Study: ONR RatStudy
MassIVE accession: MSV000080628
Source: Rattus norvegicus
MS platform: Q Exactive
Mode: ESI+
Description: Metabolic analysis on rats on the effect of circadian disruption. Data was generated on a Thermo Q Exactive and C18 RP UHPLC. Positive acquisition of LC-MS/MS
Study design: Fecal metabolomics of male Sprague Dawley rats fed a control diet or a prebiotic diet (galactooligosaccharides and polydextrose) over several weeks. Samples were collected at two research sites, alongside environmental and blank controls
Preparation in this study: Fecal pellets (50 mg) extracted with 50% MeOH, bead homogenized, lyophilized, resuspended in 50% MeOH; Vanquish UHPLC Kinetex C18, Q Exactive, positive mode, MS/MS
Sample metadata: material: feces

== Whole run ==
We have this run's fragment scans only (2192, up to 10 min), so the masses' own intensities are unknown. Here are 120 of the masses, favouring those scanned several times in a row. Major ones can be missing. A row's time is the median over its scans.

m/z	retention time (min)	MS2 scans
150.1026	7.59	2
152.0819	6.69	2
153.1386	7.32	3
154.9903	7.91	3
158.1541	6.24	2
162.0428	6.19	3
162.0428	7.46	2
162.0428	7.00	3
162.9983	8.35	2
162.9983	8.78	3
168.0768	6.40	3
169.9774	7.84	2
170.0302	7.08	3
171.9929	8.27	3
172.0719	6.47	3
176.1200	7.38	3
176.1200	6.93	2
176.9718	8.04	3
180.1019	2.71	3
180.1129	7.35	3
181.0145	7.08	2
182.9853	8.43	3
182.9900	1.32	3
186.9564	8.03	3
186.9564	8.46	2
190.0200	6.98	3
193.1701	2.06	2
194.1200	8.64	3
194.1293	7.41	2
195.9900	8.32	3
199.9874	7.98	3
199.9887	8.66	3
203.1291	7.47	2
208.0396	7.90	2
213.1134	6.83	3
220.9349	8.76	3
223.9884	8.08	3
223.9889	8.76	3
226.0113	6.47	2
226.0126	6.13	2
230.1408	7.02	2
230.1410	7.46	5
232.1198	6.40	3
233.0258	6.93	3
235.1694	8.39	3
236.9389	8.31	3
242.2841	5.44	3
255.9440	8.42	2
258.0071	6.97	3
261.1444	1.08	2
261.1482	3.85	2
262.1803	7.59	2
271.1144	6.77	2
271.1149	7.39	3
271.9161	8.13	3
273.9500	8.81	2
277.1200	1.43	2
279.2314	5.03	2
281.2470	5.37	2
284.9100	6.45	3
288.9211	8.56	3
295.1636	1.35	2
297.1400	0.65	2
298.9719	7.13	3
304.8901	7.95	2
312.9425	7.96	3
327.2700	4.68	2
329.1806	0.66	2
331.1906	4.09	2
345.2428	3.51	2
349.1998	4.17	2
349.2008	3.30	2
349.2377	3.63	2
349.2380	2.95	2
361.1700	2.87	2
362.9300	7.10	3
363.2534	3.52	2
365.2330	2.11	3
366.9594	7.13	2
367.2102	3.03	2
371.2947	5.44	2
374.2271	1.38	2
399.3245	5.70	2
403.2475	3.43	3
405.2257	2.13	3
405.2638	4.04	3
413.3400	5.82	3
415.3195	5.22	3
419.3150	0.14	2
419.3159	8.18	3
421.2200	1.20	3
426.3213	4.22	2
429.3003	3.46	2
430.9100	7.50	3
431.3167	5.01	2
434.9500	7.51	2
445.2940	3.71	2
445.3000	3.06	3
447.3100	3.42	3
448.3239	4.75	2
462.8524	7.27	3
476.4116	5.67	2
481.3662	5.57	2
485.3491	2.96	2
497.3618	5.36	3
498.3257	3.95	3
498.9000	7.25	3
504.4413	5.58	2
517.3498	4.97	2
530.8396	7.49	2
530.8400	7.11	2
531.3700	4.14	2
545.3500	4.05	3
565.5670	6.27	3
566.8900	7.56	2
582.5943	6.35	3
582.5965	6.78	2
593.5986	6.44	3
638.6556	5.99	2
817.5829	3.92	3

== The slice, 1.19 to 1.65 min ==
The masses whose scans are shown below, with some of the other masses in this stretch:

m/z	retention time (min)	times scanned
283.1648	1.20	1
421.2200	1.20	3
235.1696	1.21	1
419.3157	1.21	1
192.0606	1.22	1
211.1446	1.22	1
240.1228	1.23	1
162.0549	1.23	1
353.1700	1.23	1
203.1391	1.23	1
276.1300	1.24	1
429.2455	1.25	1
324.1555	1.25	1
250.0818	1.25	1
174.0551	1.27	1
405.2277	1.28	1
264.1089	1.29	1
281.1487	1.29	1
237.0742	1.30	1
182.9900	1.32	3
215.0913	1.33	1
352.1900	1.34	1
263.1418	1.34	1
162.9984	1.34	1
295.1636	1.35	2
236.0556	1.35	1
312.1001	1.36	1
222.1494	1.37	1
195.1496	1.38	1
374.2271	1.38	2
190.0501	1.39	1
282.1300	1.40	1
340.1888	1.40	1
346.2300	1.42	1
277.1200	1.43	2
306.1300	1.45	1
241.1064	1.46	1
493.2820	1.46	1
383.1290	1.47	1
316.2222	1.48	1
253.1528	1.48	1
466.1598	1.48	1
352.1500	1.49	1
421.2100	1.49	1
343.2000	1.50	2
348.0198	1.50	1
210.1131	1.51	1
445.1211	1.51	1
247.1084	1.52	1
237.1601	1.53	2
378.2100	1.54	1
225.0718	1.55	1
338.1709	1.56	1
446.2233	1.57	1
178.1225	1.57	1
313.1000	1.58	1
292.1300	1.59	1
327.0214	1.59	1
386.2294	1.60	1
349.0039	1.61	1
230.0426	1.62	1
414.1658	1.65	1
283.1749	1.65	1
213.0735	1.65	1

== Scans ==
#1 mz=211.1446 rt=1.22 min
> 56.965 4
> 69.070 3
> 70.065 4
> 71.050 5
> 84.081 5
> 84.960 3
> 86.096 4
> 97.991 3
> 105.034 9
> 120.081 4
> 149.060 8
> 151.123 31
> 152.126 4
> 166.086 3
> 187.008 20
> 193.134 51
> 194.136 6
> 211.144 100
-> Tentative composition C11H19N2O2+.
Fragment ions: 69.070 C5H9+; 70.065 C4H8N+; 71.050 C4H7O+; 84.081 C5H10N+; 86.096 C5H12N+; 105.034 C7H5O+; 120.081 C8H10N+; 151.123 C9H15N2+; 166.086 C9H12NO2+; 193.134 C11H17N2O+; 211.144 precursor

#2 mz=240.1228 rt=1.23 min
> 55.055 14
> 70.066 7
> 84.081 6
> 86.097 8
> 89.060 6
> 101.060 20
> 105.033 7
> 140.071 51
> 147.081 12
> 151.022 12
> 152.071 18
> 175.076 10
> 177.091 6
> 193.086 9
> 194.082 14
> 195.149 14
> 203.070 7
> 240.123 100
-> Tentative composition C12H18NO4+.
Fragment ions: 55.055 C4H7+; 70.066 C4H8N+; 84.081 C5H10N+; 86.097 C5H12N+; 89.060 C4H9O2+; 101.060 C5H9O2+; 105.033 C7H5O+; 140.071 C7H10NO2+; 147.081 C10H11O+; 152.071 C8H10NO2+; 175.076 C11H11O2+; 177.091 C11H13O2+; 193.086 C11H13O3+; 194.082 C10H12NO3+; 240.123 precursor

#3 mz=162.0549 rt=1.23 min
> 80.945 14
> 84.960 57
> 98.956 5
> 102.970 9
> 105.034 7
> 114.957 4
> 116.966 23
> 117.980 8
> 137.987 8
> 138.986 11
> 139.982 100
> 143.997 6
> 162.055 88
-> Likely magnesium adduct ion: MgC3H12N3OS+.

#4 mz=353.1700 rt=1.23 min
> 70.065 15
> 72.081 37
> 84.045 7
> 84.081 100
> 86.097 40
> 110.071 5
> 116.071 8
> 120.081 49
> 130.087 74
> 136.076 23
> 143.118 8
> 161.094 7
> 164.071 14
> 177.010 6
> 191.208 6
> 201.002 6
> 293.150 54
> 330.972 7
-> Precursor loses C2H4O2 to 293.150. Small ions: 120.081 C8H10N+, 116.071 C5H10NO2+, 86.097 C5H12N+, 84.081 C5H10N+, 84.045 C4H6NO+, 72.081 C4H10N+, 70.065 C4H8N+. Possible markers: 120.081 (phenylalanine immonium), 86.097 (leucine or isoleucine immonium), 84.081 (lysine or pipecolate immonium). Candidate ion formulas, none certain: C17H25N2O6+, score 0.37.

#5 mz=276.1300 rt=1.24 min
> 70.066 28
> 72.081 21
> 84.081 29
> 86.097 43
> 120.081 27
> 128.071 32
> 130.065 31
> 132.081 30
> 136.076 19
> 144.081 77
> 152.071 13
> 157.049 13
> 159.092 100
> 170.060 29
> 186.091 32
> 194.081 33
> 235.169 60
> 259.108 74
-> Small ions: 120.081 C8H10N+, 86.097 C5H12N+, 72.081 C4H10N+, 70.066 C4H8N+. Possible markers: 120.081 (phenylalanine immonium), 86.097 (leucine or isoleucine immonium), 70.066 (proline immonium).

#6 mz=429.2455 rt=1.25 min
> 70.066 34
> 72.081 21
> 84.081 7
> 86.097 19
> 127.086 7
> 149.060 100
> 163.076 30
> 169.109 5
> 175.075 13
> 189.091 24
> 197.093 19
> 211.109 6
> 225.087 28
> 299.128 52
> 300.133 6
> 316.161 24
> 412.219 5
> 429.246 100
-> Small ions: 86.097 C5H12N+, 84.081 C5H10N+, 72.081 C4H10N+, 70.066 C4H8N+. Possible markers: 86.097 (leucine or isoleucine immonium), 70.066 (proline immonium).

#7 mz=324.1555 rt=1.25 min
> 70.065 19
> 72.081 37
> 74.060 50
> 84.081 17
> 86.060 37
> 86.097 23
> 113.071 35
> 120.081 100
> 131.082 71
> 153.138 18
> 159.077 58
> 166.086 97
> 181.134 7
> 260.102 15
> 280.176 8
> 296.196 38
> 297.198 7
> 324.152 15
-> Tentatively Gly-Thr-Phe, CC(O)C(NC(=O)CN)C(=O)NC(Cc1ccccc1)C(=O)O or a related isomer (C15H21N3O5, [M+H]+).
Fragment ions: 70.065 C4H8N+; 72.081 C4H10N+; 74.060 C3H8NO+; 84.081 C5H10N+; 86.060 C4H8NO+; 86.097 C5H12N+; 113.071 C5H9N2O+; 120.081 C8H10N+; 131.082 C5H11N2O2+; 153.138 C9H17N2+; 159.077 C6H11N2O3+; 166.086 C9H12NO2+; 181.134 C10H17N2O+; 260.102 C13H14N3O3+; 324.152 precursor

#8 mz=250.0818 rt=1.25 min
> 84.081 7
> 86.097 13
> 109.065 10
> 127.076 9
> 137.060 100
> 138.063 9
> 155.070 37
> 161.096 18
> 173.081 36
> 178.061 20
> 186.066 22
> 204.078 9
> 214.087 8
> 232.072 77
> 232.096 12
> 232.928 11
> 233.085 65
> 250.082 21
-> C11H12N3O4+; most likely C11H11N3O4 as [M+H]+. No structure assigned.
Fragment ions: 109.065 C7H9O+; 137.060 C8H9O2+; 155.070 C8H11O3+; 178.061 C8H8N3O2+; 186.066 C10H8N3O+; 204.078 C10H10N3O2+; 232.072 C11H10N3O3+; 250.082 precursor

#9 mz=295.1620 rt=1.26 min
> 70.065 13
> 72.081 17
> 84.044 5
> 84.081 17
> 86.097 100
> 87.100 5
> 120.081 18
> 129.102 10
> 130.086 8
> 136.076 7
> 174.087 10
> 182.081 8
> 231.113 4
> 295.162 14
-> Small ions: 86.097 C5H12N+, 84.081 C5H10N+, 72.081 C4H10N+, 70.065 C4H8N+. Possible markers: 86.097 (leucine or isoleucine immonium), 84.081 (lysine or pipecolate immonium).

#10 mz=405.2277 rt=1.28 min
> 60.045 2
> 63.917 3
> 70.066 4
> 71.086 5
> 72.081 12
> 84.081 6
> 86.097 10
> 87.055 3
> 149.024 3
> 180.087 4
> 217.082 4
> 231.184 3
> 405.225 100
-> Small ions: 87.055 C3H7N2O+, 86.097 C5H12N+, 84.081 C5H10N+, 72.081 C4H10N+, 71.086 C5H11+, 70.066 C4H8N+, 60.045 C2H6NO+. Possible markers: 86.097 (leucine or isoleucine immonium), 84.081 (lysine or pipecolate immonium), 70.066 (proline immonium).

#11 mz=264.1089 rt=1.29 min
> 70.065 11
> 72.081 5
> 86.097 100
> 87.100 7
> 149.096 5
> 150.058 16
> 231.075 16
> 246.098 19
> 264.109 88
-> Tentative composition C11H14N5O3+. A better scan would help confirm this.

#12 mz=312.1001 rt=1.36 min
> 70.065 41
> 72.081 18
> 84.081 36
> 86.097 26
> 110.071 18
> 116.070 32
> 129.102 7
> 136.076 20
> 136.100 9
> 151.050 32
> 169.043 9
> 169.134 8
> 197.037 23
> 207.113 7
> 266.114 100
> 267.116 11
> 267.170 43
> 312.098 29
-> Tentative composition C13H18N3O4S+.
Fragment ions: 70.065 C4H8N+; 72.081 C4H10N+; 84.081 C5H10N+; 86.097 C5H12N+; 110.071 C5H8N3+; 116.070 C5H10NO2+; 129.102 C6H13N2O+; 136.076 C8H10NO+; 151.050 C7H7N2O2+; 169.043 C7H9N2OS+; 197.037 C8H9N2O2S+; 207.113 C11H15N2O2+; 266.114 C12H16N3O4+; 312.098 precursor

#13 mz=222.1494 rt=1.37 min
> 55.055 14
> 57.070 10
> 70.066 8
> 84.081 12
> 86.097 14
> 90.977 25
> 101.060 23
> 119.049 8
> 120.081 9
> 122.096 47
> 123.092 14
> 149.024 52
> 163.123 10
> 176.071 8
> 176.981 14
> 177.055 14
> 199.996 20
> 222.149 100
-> Tentative composition C13H20NO2+. A better scan would help confirm this.

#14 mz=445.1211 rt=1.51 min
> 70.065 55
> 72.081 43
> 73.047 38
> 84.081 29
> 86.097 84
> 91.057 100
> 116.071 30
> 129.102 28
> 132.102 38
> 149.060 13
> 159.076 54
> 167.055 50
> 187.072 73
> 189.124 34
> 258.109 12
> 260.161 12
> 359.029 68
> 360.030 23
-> Tentatively alacepril, CC(=O)SCC(C)C(=O)N1CCCC1C(=O)NC(Cc1ccccc1)C(=O)O or a related isomer (C20H26N2O5S, [M+K]+). A better scan would help confirm this.
Fragment ions: 70.065 C4H8N+; 72.081 C4H10N+; 84.081 C5H10N+; 86.097 C5H12N+; 91.057 C4H11S+; 116.071 C5H10NO2+; 129.102 C6H13N2O+; 132.102 C6H14NO2+; 149.060 C9H9O2+; 159.076 C6H11N2O3+; 189.124 C8H17N2O3+; 258.109 C10H21KNO4+

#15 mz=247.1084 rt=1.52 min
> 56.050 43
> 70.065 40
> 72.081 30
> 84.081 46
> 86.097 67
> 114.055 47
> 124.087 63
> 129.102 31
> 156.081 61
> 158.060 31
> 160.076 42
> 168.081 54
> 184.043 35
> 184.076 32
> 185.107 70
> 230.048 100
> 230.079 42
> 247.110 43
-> Small ions: 156.081 C11H10N+, 114.055 C5H8NO2+, 84.081 C5H10N+, 72.081 C4H10N+, 70.065 C4H8N+, 56.050 C3H6N+. Possible markers: 84.081 (lysine or pipecolate immonium), 70.065 (proline immonium).

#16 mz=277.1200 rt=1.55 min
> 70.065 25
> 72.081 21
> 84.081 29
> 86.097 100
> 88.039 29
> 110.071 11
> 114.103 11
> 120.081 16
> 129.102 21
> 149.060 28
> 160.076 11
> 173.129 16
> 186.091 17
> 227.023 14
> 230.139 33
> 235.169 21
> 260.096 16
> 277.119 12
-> Likely calcium adduct ion: CaC10H23NO5+.

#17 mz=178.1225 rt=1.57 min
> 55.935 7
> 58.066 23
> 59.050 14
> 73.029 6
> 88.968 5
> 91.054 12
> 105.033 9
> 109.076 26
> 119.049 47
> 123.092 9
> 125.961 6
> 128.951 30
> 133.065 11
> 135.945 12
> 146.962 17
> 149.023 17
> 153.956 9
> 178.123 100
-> Tentatively trimethyl(phenacyl)azanium, C[N+](C)(C)CC(=O)c1ccccc1 (C11H16NO, [M]+).

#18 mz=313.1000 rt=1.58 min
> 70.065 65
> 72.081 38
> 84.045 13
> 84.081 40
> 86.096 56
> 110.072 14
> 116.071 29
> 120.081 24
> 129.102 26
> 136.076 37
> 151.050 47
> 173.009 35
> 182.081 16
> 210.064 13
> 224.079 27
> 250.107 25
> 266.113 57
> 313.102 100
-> Small ions: 136.076 C8H10NO+, 120.081 C8H10N+, 116.071 C5H10NO2+, 86.096 C5H12N+, 84.081 C5H10N+, 84.045 C4H6NO+, 72.081 C4H10N+, 70.065 C4H8N+. Possible markers: 136.076 (tyrosine immonium), 120.081 (phenylalanine immonium), 86.096 (leucine or isoleucine immonium).

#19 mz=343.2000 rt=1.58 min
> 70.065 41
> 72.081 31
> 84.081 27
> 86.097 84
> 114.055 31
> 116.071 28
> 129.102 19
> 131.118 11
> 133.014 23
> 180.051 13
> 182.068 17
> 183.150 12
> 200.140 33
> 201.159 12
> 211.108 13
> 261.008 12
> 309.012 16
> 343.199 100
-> C15H27N4O5+; most likely C15H26N4O5 as [M+H]+. No structure assigned. A better scan would help confirm this.
Chance of each structure for C15H26N4O5 [M+H]+: Asn-Ile-Pro, CCC(C)C(NC(=O)C(N)CC(N)=O)C(=O)N1CCCC1C(=O)O, p=9%; Asn-Leu-Pro, CC(C)CC(NC(=O)C(N)CC(N)=O)C(=O)N1CCCC1C(=O)O, p=4%; something else, p=87%
Fragment ions: 70.065 C4H8N+; 72.081 C4H10N+; 84.081 C5H10N+; 86.097 C5H12N+; 114.055 C5H8NO2+; 116.071 C5H10NO2+; 129.102 C6H13N2O+; 131.118 C6H15N2O+; 182.068 C8H10N2O3+•; 183.150 C10H19N2O+; 200.140 C9H18N3O2+; 201.159 C10H21N2O2+; 211.108 C10H15N2O3+; 343.199 precursor

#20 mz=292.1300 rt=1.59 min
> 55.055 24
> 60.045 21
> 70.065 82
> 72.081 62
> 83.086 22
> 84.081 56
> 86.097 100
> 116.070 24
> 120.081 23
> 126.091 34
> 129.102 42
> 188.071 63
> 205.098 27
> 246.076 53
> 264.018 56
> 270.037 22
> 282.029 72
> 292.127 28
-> Tentatively NC(CO)C(=O)NC(Cc1c[nH]c2ccccc12)C(=O)O or a related isomer (C14H17N3O4, [M+H]+). A better scan would help confirm this.
Fragment ions: 55.055 C4H7+; 60.045 C2H6NO+; 70.065 C4H8N+; 72.081 C4H10N+; 83.086 C6H11+; 84.081 C5H10N+; 86.097 C5H12N+; 116.070 C5H10NO2+; 120.081 C8H10N+; 126.091 C7H12NO+; 129.102 C6H13N2O+; 188.071 C11H10NO2+; 205.098 C11H13N2O2+; 246.076 C13H12NO4+; 292.127 precursor

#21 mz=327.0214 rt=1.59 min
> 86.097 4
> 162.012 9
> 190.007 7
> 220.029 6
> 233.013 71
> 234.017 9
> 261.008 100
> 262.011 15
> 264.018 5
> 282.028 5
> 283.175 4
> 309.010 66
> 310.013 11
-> Tentatively Hirudonucleodisulfide b, CSc1c(C(O)CO)sc2nc3[nH]c(=O)[nH]c(=O)c3nc12 (C11H10N4O4S2, [M+H]+).
Chance of each structure for C11H10N4O4S2 [M+H]+: Hirudonucleodisulfide b, CSc1c(C(O)CO)sc2nc3[nH]c(=O)[nH]c(=O)c3nc12, p=68%; something else, p=32%
Fragment ions: 162.012 C7H4N3S+; 233.013 C9H5N4O2S+; 309.010 C11H9N4O3S2+

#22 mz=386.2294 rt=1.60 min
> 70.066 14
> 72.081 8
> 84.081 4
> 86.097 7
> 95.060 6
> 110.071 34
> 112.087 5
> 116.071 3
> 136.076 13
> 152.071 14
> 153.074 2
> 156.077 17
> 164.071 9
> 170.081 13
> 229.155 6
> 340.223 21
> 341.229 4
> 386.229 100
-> Tentative composition C18H32N3O6+.
Fragment ions: 70.066 C4H8N+; 72.081 C4H10N+; 84.081 C5H10N+; 86.097 C5H12N+; 95.060 C5H7N2+; 110.071 C5H8N3+; 112.087 C5H10N3+; 116.071 C5H10NO2+; 136.076 C8H10NO+; 152.071 C8H10NO2+; 156.077 C6H10N3O2+; 164.071 C9H10NO2+; 170.081 C8H12NO3+; 229.155 C11H21N2O3+; 340.223 C17H30N3O4+; 386.229 precursor

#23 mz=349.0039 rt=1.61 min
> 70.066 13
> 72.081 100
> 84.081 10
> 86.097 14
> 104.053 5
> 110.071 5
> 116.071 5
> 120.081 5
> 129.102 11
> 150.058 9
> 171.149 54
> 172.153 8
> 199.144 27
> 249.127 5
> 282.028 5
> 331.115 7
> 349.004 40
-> Appears at about the same time as scan 21, and the two masses fit one molecule, C11H10N4O4S2, as [M+H]+ there and [M+Na]+ here. The ion is then C11H10N4NaO4S2+.

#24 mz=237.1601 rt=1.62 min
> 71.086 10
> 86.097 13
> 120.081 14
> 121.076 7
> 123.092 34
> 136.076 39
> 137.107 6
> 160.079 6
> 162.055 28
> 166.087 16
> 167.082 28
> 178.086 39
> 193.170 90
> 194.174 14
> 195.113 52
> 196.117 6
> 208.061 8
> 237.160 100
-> Tentative composition C13H21N2O2+. A better scan would help confirm this.
Fragment ions: 71.086 C5H11+; 86.097 C5H12N+; 120.081 C8H10N+; 121.076 C7H9N2+; 123.092 C7H11N2+; 136.076 C8H10NO+; 137.107 C8H13N2+; 166.087 C9H12NO2+; 167.082 C8H11N2O2+; 178.086 C10H12NO2+; 193.170 C12H21N2+; 195.113 C10H15N2O2+; 237.160 precursor

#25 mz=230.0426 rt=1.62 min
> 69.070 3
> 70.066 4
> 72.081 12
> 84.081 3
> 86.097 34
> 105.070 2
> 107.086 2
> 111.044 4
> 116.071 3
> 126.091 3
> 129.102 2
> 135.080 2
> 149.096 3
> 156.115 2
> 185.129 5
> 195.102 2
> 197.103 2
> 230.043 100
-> The ion is C10H9NNaO4+. This ion alone may not settle the call.

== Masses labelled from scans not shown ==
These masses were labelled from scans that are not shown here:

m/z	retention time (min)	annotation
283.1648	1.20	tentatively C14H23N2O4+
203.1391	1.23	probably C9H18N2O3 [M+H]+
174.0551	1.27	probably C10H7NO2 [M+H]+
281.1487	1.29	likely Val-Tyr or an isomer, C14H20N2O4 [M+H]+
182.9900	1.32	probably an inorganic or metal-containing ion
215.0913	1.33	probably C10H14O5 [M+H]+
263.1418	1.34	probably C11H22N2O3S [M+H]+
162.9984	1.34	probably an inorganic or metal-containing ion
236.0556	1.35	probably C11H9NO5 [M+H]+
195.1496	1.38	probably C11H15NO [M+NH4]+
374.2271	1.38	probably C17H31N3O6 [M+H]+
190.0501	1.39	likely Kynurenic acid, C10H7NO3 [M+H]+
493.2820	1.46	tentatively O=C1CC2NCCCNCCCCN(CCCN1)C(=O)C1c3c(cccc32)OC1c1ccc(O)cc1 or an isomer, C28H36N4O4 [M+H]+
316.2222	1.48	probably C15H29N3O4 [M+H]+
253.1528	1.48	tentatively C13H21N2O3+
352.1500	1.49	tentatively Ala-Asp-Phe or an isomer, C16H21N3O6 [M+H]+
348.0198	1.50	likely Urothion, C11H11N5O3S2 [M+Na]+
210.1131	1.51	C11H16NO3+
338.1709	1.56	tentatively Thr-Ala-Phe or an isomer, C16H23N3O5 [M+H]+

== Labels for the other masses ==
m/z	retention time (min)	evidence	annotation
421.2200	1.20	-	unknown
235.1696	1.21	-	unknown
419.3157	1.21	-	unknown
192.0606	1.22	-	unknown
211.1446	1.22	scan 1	tentatively C11H19N2O2+
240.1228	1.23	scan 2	tentatively C12H18NO4+
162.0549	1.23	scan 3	probably a magnesium adduct ion
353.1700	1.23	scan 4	unknown
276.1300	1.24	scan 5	unknown
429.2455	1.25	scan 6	unknown
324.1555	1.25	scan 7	tentatively Gly-Thr-Phe or an isomer, C15H21N3O5 [M+H]+
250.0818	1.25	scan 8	probably C11H11N3O4 [M+H]+
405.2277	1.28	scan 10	unknown
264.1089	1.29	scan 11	tentatively C11H14N5O3+
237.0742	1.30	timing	probably [M+Na]+ of the molecule that gives 215.0913 (C10H14O5)
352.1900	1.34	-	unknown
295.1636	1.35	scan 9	unknown
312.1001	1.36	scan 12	tentatively C13H18N3O4S+
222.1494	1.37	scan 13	tentatively C13H20NO2+
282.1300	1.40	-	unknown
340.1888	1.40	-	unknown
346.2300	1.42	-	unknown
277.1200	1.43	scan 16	probably a calcium adduct ion
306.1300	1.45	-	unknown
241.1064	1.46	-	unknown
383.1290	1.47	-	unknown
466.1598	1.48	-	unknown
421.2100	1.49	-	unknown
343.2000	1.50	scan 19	probably C15H26N4O5 [M+H]+
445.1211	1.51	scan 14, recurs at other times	tentatively alacepril or an isomer, C20H26N2O5S [M+K]+ (perhaps background, or a peak's tail)
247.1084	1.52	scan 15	unknown
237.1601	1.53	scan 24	tentatively C13H21N2O2+
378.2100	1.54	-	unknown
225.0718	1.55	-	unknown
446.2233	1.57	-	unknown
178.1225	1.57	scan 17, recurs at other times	tentatively trimethyl(phenacyl)azanium, C11H16NO [M]+ (perhaps background, or a peak's tail)
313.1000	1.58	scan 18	unknown
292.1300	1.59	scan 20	tentatively NC(CO)C(=O)NC(Cc1c[nH]c2ccccc12)C(=O)O or an isomer, C14H17N3O4 [M+H]+
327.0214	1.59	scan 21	tentatively Hirudonucleodisulfide b, C11H10N4O4S2 [M+H]+
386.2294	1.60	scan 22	tentatively C18H32N3O6+
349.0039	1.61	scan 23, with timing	probably [M+Na]+ of the molecule that gives 327.0214 (tentatively Hirudonucleodisulfide b)
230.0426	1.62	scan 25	probably C10H9NNaO4+
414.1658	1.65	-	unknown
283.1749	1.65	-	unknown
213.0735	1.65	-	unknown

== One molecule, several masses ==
- At 1.33 min, 2 masses probably come from one molecule, C10H14O5: 215.0913 [M+H]+ and 237.0742 [M+Na]+.
- At 1.59 min, 2 masses probably come from one molecule, tentatively Hirudonucleodisulfide b (C11H10N4O4S2): 327.0214 [M+H]+ and 349.0039 [M+Na]+.